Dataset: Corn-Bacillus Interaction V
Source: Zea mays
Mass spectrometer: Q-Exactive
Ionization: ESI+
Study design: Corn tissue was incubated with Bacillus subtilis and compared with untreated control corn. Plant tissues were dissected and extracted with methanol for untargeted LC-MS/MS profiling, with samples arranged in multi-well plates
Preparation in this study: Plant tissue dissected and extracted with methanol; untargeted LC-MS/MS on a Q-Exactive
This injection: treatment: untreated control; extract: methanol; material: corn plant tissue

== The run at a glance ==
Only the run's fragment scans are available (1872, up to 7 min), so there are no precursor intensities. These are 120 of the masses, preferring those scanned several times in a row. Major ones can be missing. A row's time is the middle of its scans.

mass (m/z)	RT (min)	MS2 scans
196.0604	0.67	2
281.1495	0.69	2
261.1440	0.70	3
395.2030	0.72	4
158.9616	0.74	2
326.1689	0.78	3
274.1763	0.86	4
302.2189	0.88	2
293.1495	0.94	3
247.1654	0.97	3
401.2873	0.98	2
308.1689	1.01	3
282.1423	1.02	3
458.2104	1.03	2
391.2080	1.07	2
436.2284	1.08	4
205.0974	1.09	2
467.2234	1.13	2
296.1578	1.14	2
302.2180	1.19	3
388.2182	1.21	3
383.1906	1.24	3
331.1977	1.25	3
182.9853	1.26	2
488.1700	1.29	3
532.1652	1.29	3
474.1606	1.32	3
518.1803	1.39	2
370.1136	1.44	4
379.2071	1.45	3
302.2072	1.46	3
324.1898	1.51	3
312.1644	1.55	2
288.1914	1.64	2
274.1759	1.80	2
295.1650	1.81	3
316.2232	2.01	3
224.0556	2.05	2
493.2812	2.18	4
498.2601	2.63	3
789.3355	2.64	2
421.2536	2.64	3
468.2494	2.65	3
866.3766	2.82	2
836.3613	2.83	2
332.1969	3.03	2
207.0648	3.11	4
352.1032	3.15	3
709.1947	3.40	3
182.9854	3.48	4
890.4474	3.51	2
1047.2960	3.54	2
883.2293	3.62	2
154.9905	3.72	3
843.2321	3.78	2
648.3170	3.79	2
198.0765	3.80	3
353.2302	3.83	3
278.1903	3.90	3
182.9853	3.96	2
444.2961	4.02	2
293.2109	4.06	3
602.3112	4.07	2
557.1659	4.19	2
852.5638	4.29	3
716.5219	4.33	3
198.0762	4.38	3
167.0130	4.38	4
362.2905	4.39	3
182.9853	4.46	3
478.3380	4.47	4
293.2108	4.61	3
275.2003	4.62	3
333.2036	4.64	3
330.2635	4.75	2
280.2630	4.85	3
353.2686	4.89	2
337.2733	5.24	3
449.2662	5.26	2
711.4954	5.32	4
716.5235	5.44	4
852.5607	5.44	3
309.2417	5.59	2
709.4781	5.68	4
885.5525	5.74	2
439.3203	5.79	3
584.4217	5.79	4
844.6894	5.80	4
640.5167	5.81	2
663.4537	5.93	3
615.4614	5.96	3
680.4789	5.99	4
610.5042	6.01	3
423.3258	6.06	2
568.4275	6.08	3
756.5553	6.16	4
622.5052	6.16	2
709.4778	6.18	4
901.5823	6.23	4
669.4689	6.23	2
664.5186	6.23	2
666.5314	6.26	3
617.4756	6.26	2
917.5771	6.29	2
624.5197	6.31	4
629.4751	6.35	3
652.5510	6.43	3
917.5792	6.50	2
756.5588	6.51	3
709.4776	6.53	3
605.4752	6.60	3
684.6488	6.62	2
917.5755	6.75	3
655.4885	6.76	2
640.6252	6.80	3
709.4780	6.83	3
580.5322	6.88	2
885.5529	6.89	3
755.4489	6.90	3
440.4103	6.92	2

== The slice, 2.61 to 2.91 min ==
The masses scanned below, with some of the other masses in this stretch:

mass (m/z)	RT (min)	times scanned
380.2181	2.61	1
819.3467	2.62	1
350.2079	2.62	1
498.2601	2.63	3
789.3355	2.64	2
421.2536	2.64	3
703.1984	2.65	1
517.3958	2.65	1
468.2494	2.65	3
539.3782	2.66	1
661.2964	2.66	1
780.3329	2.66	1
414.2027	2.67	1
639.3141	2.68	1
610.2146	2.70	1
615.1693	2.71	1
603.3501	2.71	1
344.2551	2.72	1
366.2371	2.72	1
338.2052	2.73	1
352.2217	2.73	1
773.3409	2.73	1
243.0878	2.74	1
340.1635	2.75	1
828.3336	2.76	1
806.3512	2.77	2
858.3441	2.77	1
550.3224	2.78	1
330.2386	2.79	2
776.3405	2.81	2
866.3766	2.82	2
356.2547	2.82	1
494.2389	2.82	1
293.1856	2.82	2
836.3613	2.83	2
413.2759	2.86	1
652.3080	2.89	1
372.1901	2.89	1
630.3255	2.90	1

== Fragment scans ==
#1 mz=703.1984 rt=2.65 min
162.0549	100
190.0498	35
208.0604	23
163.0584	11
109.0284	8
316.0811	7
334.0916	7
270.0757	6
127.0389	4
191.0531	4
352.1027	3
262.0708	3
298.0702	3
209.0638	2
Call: Formula candidates: C29H39N2O16S+ 0.09.

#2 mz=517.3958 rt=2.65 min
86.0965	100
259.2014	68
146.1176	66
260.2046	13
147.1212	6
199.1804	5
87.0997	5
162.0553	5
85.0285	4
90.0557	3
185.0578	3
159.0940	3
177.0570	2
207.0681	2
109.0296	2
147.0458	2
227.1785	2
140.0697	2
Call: Composition C26H53N4O6+; not identified further. (p = 0.98). Class: Carboxylic acids and derivatives.
Fragment ions: 259.2014: C13H27N2O3+; 199.1804: C11H23N2O+; 162.0553: C9H8NO2+; 146.1176: C7H16NO2+; 86.0965: C5H12N+; 85.0285: C4H5O2+

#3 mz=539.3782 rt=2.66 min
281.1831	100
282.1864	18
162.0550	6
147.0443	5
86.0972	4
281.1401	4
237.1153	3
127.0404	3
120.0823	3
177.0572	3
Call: Composition C26H52N4NaO6+; not identified further. This ion alone may not settle the call. (p = 0.96).
Fragment ions: 162.0550: C9H8NO2+; 147.0443: C9H7O2+

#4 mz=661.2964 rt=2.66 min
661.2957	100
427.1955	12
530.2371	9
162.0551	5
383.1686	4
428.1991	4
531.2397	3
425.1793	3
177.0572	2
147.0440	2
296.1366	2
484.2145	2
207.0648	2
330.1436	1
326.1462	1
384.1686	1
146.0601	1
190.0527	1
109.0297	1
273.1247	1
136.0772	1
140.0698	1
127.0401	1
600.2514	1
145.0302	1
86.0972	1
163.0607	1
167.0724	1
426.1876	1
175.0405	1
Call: Likely formula C32H42N6O8 ([M+Na]+, ion C32H42N6NaO8+). (p = 0.89). Class: Polypeptides. This ion alone may not settle the call.
Fragment ions: 661.2957: C32H42N6NaO8+ (precursor); 177.0572: C13H7N+•; 162.0551: C9H8NO2+; 147.0440: C9H7O2+; 146.0601: C9H8NO+; 140.0698: C7H10NO2+; 86.0972: C5H12N+

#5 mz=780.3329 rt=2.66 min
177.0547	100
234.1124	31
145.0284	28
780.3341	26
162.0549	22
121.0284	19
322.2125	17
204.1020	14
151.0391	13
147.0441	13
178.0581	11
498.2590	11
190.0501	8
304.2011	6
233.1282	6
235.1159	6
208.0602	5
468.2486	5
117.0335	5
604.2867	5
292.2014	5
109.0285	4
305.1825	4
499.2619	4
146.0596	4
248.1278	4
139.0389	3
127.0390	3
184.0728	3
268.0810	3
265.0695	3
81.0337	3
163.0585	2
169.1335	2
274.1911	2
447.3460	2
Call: Best ion formula, uncertain: C40H50N3O13+. (p = 0.52).
Fragment ions: 780.3341: C40H50N3O13+ (precursor); 604.2867: C30H42N3O10+; 498.2590: C27H36N3O6+; 468.2486: C26H34N3O5+; 322.2125: C17H28N3O3+; 304.2011: C17H26N3O2+; 292.2014: C16H26N3O2+; 234.1124: C13H16NO3+; 233.1282: C13H17N2O2+; 208.0602: C10H10NO4+; 204.1020: C12H14NO2+; 190.0501: C10H8NO3+; 177.0547: C10H9O3+; 162.0549: C9H8NO2+; 151.0391: C8H7O3+; 147.0441: C9H7O2+; 145.0284: C9H5O2+; 121.0284: C7H5O2+; 117.0335: C8H5O+; 109.0285: C6H5O2+

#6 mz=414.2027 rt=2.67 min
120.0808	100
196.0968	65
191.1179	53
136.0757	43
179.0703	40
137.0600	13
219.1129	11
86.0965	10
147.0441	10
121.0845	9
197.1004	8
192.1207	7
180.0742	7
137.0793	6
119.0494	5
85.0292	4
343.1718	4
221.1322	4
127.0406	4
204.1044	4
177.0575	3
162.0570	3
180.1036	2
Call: Likely formula C22H27N3O5 ([M+H]+, ion C22H28N3O5+). (p = 1.00).
Fragment ions: 219.1129: C12H15N2O2+; 196.0968: C10H14NO3+; 191.1179: C11H15N2O+; 179.0703: C10H11O3+; 147.0441: C9H7O2+; 137.0600: C8H9O2+; 136.0757: C8H10NO+; 120.0808: C8H10N+; 119.0494: C8H7O+; 86.0965: C5H12N+
Chance of each structure for C22H27N3O5 [M+H]+: 16% COC(=O)C(Cc1ccc(O)cc1)NC(=O)C(Cc1ccccc1)NC(=O)C(C)N (in silico); 84% not listed

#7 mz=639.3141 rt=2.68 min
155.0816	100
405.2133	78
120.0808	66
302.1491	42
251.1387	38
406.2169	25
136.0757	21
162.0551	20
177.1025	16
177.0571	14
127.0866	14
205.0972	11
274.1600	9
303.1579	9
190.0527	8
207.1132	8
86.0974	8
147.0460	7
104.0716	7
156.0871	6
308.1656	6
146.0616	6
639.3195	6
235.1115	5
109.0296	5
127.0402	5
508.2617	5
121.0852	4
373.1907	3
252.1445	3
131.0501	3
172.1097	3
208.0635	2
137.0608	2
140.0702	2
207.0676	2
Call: Elutes with scan 4, and together they fit one molecule, C32H42N6O8, as [M+Na]+ there and [M+H]+ here. So this ion is probably C32H43N6O8+.
Fragment ions: 639.3195: C32H43N6O8+ (precursor); 405.2133: C20H29N4O5+; 308.1656: C20H22NO2+; 302.1491: C16H20N3O3+; 274.1600: C20H20N+; 251.1387: C13H19N2O3+; 235.1115: C17H15O+; 207.1132: C11H15N2O2+; 205.0972: C11H13N2O2+; 177.1025: C10H13N2O+; 177.0571: C13H7N+•; 162.0551: C9H8NO2+; 155.0816: C7H11N2O2+; 136.0757: C8H10NO+; 127.0866: C6H11N2O+; 120.0808: C8H10N+; 104.0716: C4H10NO2+; 86.0974: C5H12N+

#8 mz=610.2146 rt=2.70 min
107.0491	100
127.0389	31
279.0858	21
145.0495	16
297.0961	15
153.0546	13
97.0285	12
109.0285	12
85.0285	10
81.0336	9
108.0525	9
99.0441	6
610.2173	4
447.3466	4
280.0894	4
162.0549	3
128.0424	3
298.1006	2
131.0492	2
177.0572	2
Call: Best ion formula, uncertain: C28H36NO14+. (p = 0.70).
Fragment ions: 610.2173: C28H36NO14+ (precursor); 297.0961: C14H17O7+; 279.0858: C14H15O6+; 153.0546: C8H9O3+; 145.0495: C6H9O4+; 127.0389: C6H7O3+; 109.0285: C6H5O2+; 107.0491: C7H7O+; 99.0441: C5H7O2+; 97.0285: C5H5O2+; 85.0285: C4H5O2+; 81.0336: C5H5O+

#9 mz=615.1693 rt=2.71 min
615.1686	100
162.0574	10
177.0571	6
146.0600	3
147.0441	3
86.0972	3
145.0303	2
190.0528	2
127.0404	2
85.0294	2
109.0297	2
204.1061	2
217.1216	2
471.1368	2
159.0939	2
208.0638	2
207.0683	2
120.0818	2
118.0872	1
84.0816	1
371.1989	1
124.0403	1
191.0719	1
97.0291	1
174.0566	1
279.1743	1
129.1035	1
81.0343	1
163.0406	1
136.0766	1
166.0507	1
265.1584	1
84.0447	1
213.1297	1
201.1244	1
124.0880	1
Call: Fragments with one fitting formula: 136.0766 C8H10NO+, 118.0872 C5H12NO2+, 97.0291 C5H5O2+, 86.0972 C5H12N+, 84.0816 C5H10N+, 84.0447 C4H6NO+, 81.0343 C5H5O+. Commonly read as 86.0972 (leucine or isoleucine immonium), though other structures fit.

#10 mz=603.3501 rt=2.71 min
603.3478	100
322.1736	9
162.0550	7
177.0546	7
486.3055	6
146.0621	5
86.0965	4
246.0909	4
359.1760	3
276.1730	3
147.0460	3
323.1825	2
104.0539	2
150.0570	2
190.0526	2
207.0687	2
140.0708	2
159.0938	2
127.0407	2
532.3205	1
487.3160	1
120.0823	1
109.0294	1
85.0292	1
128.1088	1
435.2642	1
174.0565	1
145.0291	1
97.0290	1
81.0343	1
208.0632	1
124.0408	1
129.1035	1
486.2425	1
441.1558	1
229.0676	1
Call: Fragments with one fitting formula: 140.0708 C7H10NO2+, 109.0294 C6H5O2+, 97.0290 C5H5O2+, 86.0965 C5H12N+, 85.0292 C4H5O2+, 81.0343 C5H5O+. Commonly read as 86.0965 (leucine or isoleucine immonium), though other structures fit.

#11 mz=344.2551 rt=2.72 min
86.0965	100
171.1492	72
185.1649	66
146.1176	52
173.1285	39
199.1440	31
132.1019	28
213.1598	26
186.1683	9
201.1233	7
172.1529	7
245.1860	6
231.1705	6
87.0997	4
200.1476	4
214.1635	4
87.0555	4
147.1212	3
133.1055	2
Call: Likely formula C17H33N3O4 ([M+H]+, ion C17H34N3O4+). (p = 0.96).
Fragment ions: 245.1860: C12H25N2O3+; 231.1705: C11H23N2O3+; 213.1598: C11H21N2O2+; 201.1233: C9H17N2O3+; 199.1440: C10H19N2O2+; 185.1649: C10H21N2O+; 173.1285: C8H17N2O2+; 171.1492: C9H19N2O+; 146.1176: C7H16NO2+; 132.1019: C6H14NO2+; 86.0965: C5H12N+

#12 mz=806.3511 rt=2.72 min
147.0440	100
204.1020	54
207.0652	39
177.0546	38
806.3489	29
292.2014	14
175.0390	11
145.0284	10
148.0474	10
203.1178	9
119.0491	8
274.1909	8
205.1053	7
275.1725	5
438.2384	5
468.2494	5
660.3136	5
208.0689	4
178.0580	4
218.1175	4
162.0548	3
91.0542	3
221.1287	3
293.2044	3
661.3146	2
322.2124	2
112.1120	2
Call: Likely formula C42H51N3O13 ([M+H]+, ion C42H52N3O13+). (p = 0.91).
Fragment ions: 806.3489: C42H52N3O13+ (precursor); 468.2494: C26H34N3O5+; 438.2384: C25H32N3O4+; 292.2014: C16H26N3O2+; 274.1909: C16H24N3O+; 218.1175: C13H16NO2+; 207.0652: C11H11O4+; 204.1020: C12H14NO2+; 203.1178: C12H15N2O+; 177.0546: C10H9O3+; 175.0390: C10H7O3+; 147.0440: C9H7O2+; 145.0284: C9H5O2+; 119.0491: C8H7O+

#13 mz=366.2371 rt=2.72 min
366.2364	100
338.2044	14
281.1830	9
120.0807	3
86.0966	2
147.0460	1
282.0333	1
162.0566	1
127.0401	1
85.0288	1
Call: Comes out with scan 11, and the two masses fit one molecule, C17H33N3O4, as [M+H]+ there and [M+Na]+ here. The ion is then C17H33N3NaO4+.
Fragment ions: 366.2364: C17H33N3NaO4+ (precursor); 338.2044: C15H29N3NaO4+; 281.1830: C13H26N2NaO3+; 120.0807: C8H10N+; 86.0966: C5H12N+; 85.0288: C4H5O2+

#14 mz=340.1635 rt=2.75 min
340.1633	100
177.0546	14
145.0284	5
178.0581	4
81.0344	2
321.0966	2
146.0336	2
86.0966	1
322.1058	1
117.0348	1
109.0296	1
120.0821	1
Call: Likely formula C17H23N3O3 ([M+Na]+, ion C17H23N3NaO3+). (p = 0.93). Class: Carboxylic acids and derivatives. This ion alone may not settle the call.
Fragment ions: 340.1633: C17H23N3NaO3+ (precursor); 177.0546: C10H9O3+; 145.0284: C9H5O2+; 86.0966: C5H12N+; 81.0344: C5H5O+

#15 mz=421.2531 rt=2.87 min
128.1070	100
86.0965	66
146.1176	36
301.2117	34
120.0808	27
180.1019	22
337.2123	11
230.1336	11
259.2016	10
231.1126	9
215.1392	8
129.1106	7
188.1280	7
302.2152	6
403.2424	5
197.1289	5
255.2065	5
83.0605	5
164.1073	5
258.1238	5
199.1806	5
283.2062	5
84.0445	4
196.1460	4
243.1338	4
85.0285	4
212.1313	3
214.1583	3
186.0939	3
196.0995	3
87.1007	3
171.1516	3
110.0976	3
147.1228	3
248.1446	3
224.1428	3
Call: Formula candidates: C19H37N2O8+ 0.55. The first would be C19H36N2O8 as [M+H]+. Assuming C19H37N2O8+: peaks explained: 403.2424 C19H35N2O7+, 337.2123 C18H29N2O4+, 301.2117 C15H29N2O4+, 259.2016 C13H27N2O3+, 255.2065 C14H27N2O2+, 231.1126 C13H15N2O2+, 215.1392 C10H19N2O3+, 199.1806 C11H23N2O+, 197.1289 C10H17N2O2+, 188.1280 C9H18NO3+, 180.1019 C10H14NO2+, 164.1073 C10H14NO+, 146.1176 C7H16NO2+, 128.1070 C7H14NO+, 120.0808 C8H10N+, 86.0965 C5H12N+, 84.0445 C4H6NO+, 83.0605 C4H7N2+.

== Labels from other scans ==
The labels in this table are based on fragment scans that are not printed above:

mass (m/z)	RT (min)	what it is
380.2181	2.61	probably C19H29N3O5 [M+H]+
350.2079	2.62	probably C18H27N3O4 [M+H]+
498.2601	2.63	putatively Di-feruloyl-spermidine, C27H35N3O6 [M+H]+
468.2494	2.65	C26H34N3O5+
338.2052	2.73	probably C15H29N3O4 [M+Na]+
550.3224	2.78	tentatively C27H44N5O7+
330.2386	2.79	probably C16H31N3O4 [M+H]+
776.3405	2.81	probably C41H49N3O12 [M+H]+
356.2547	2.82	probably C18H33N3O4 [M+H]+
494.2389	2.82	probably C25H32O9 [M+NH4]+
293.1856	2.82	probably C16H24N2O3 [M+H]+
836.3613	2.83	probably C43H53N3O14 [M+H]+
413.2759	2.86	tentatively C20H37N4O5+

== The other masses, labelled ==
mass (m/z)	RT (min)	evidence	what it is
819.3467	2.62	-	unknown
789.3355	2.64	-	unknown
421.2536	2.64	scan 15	unknown
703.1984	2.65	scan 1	unknown
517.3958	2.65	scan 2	C26H53N4O6+
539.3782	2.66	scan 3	probably C26H52N4NaO6+
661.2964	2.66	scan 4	probably C32H42N6O8 [M+Na]+
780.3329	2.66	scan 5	tentatively C40H50N3O13+
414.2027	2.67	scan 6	probably C22H27N3O5 [M+H]+
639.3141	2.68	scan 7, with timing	probably [M+H]+ of the molecule that gives 661.2964 (C32H42N6O8)
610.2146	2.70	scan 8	tentatively C28H36NO14+
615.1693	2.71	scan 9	unknown
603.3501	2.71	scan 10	unknown
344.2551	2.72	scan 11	probably C17H33N3O4 [M+H]+
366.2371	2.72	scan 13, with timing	probably [M+Na]+ of the molecule that gives 344.2551 (C17H33N3O4)
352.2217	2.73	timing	probably [M+Na]+ of the molecule that gives 330.2386 (C16H31N3O4)
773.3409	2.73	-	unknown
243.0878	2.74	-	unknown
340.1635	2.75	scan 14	probably C17H23N3O3 [M+Na]+
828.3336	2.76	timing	probably [M+Na]+ of the molecule that gives 806.3512 (C42H51N3O13)
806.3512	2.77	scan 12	probably C42H51N3O13 [M+H]+
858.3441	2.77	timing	probably [M+Na]+ of the molecule that gives 836.3613 (C43H53N3O14)
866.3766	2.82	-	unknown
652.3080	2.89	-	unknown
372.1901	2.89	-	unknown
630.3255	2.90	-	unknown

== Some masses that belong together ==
- At 2.66 min, 2 masses probably come from one molecule, C32H42N6O8: 661.2964 [M+Na]+ and 639.3141 [M+H]+.
- At 2.72 min, 2 masses probably come from one molecule, C17H33N3O4: 344.2551 [M+H]+ and 366.2371 [M+Na]+.
- At 2.77 min, 2 masses probably come from one molecule, C42H51N3O13: 806.3512 [M+H]+ and 828.3336 [M+Na]+.
- At 2.79 min, 2 masses probably come from one molecule, C16H31N3O4: 330.2386 [M+H]+ and 352.2217 [M+Na]+.
- At 2.83 min, 2 masses probably come from one molecule, C43H53N3O14: 836.3613 [M+H]+ and 858.3441 [M+Na]+.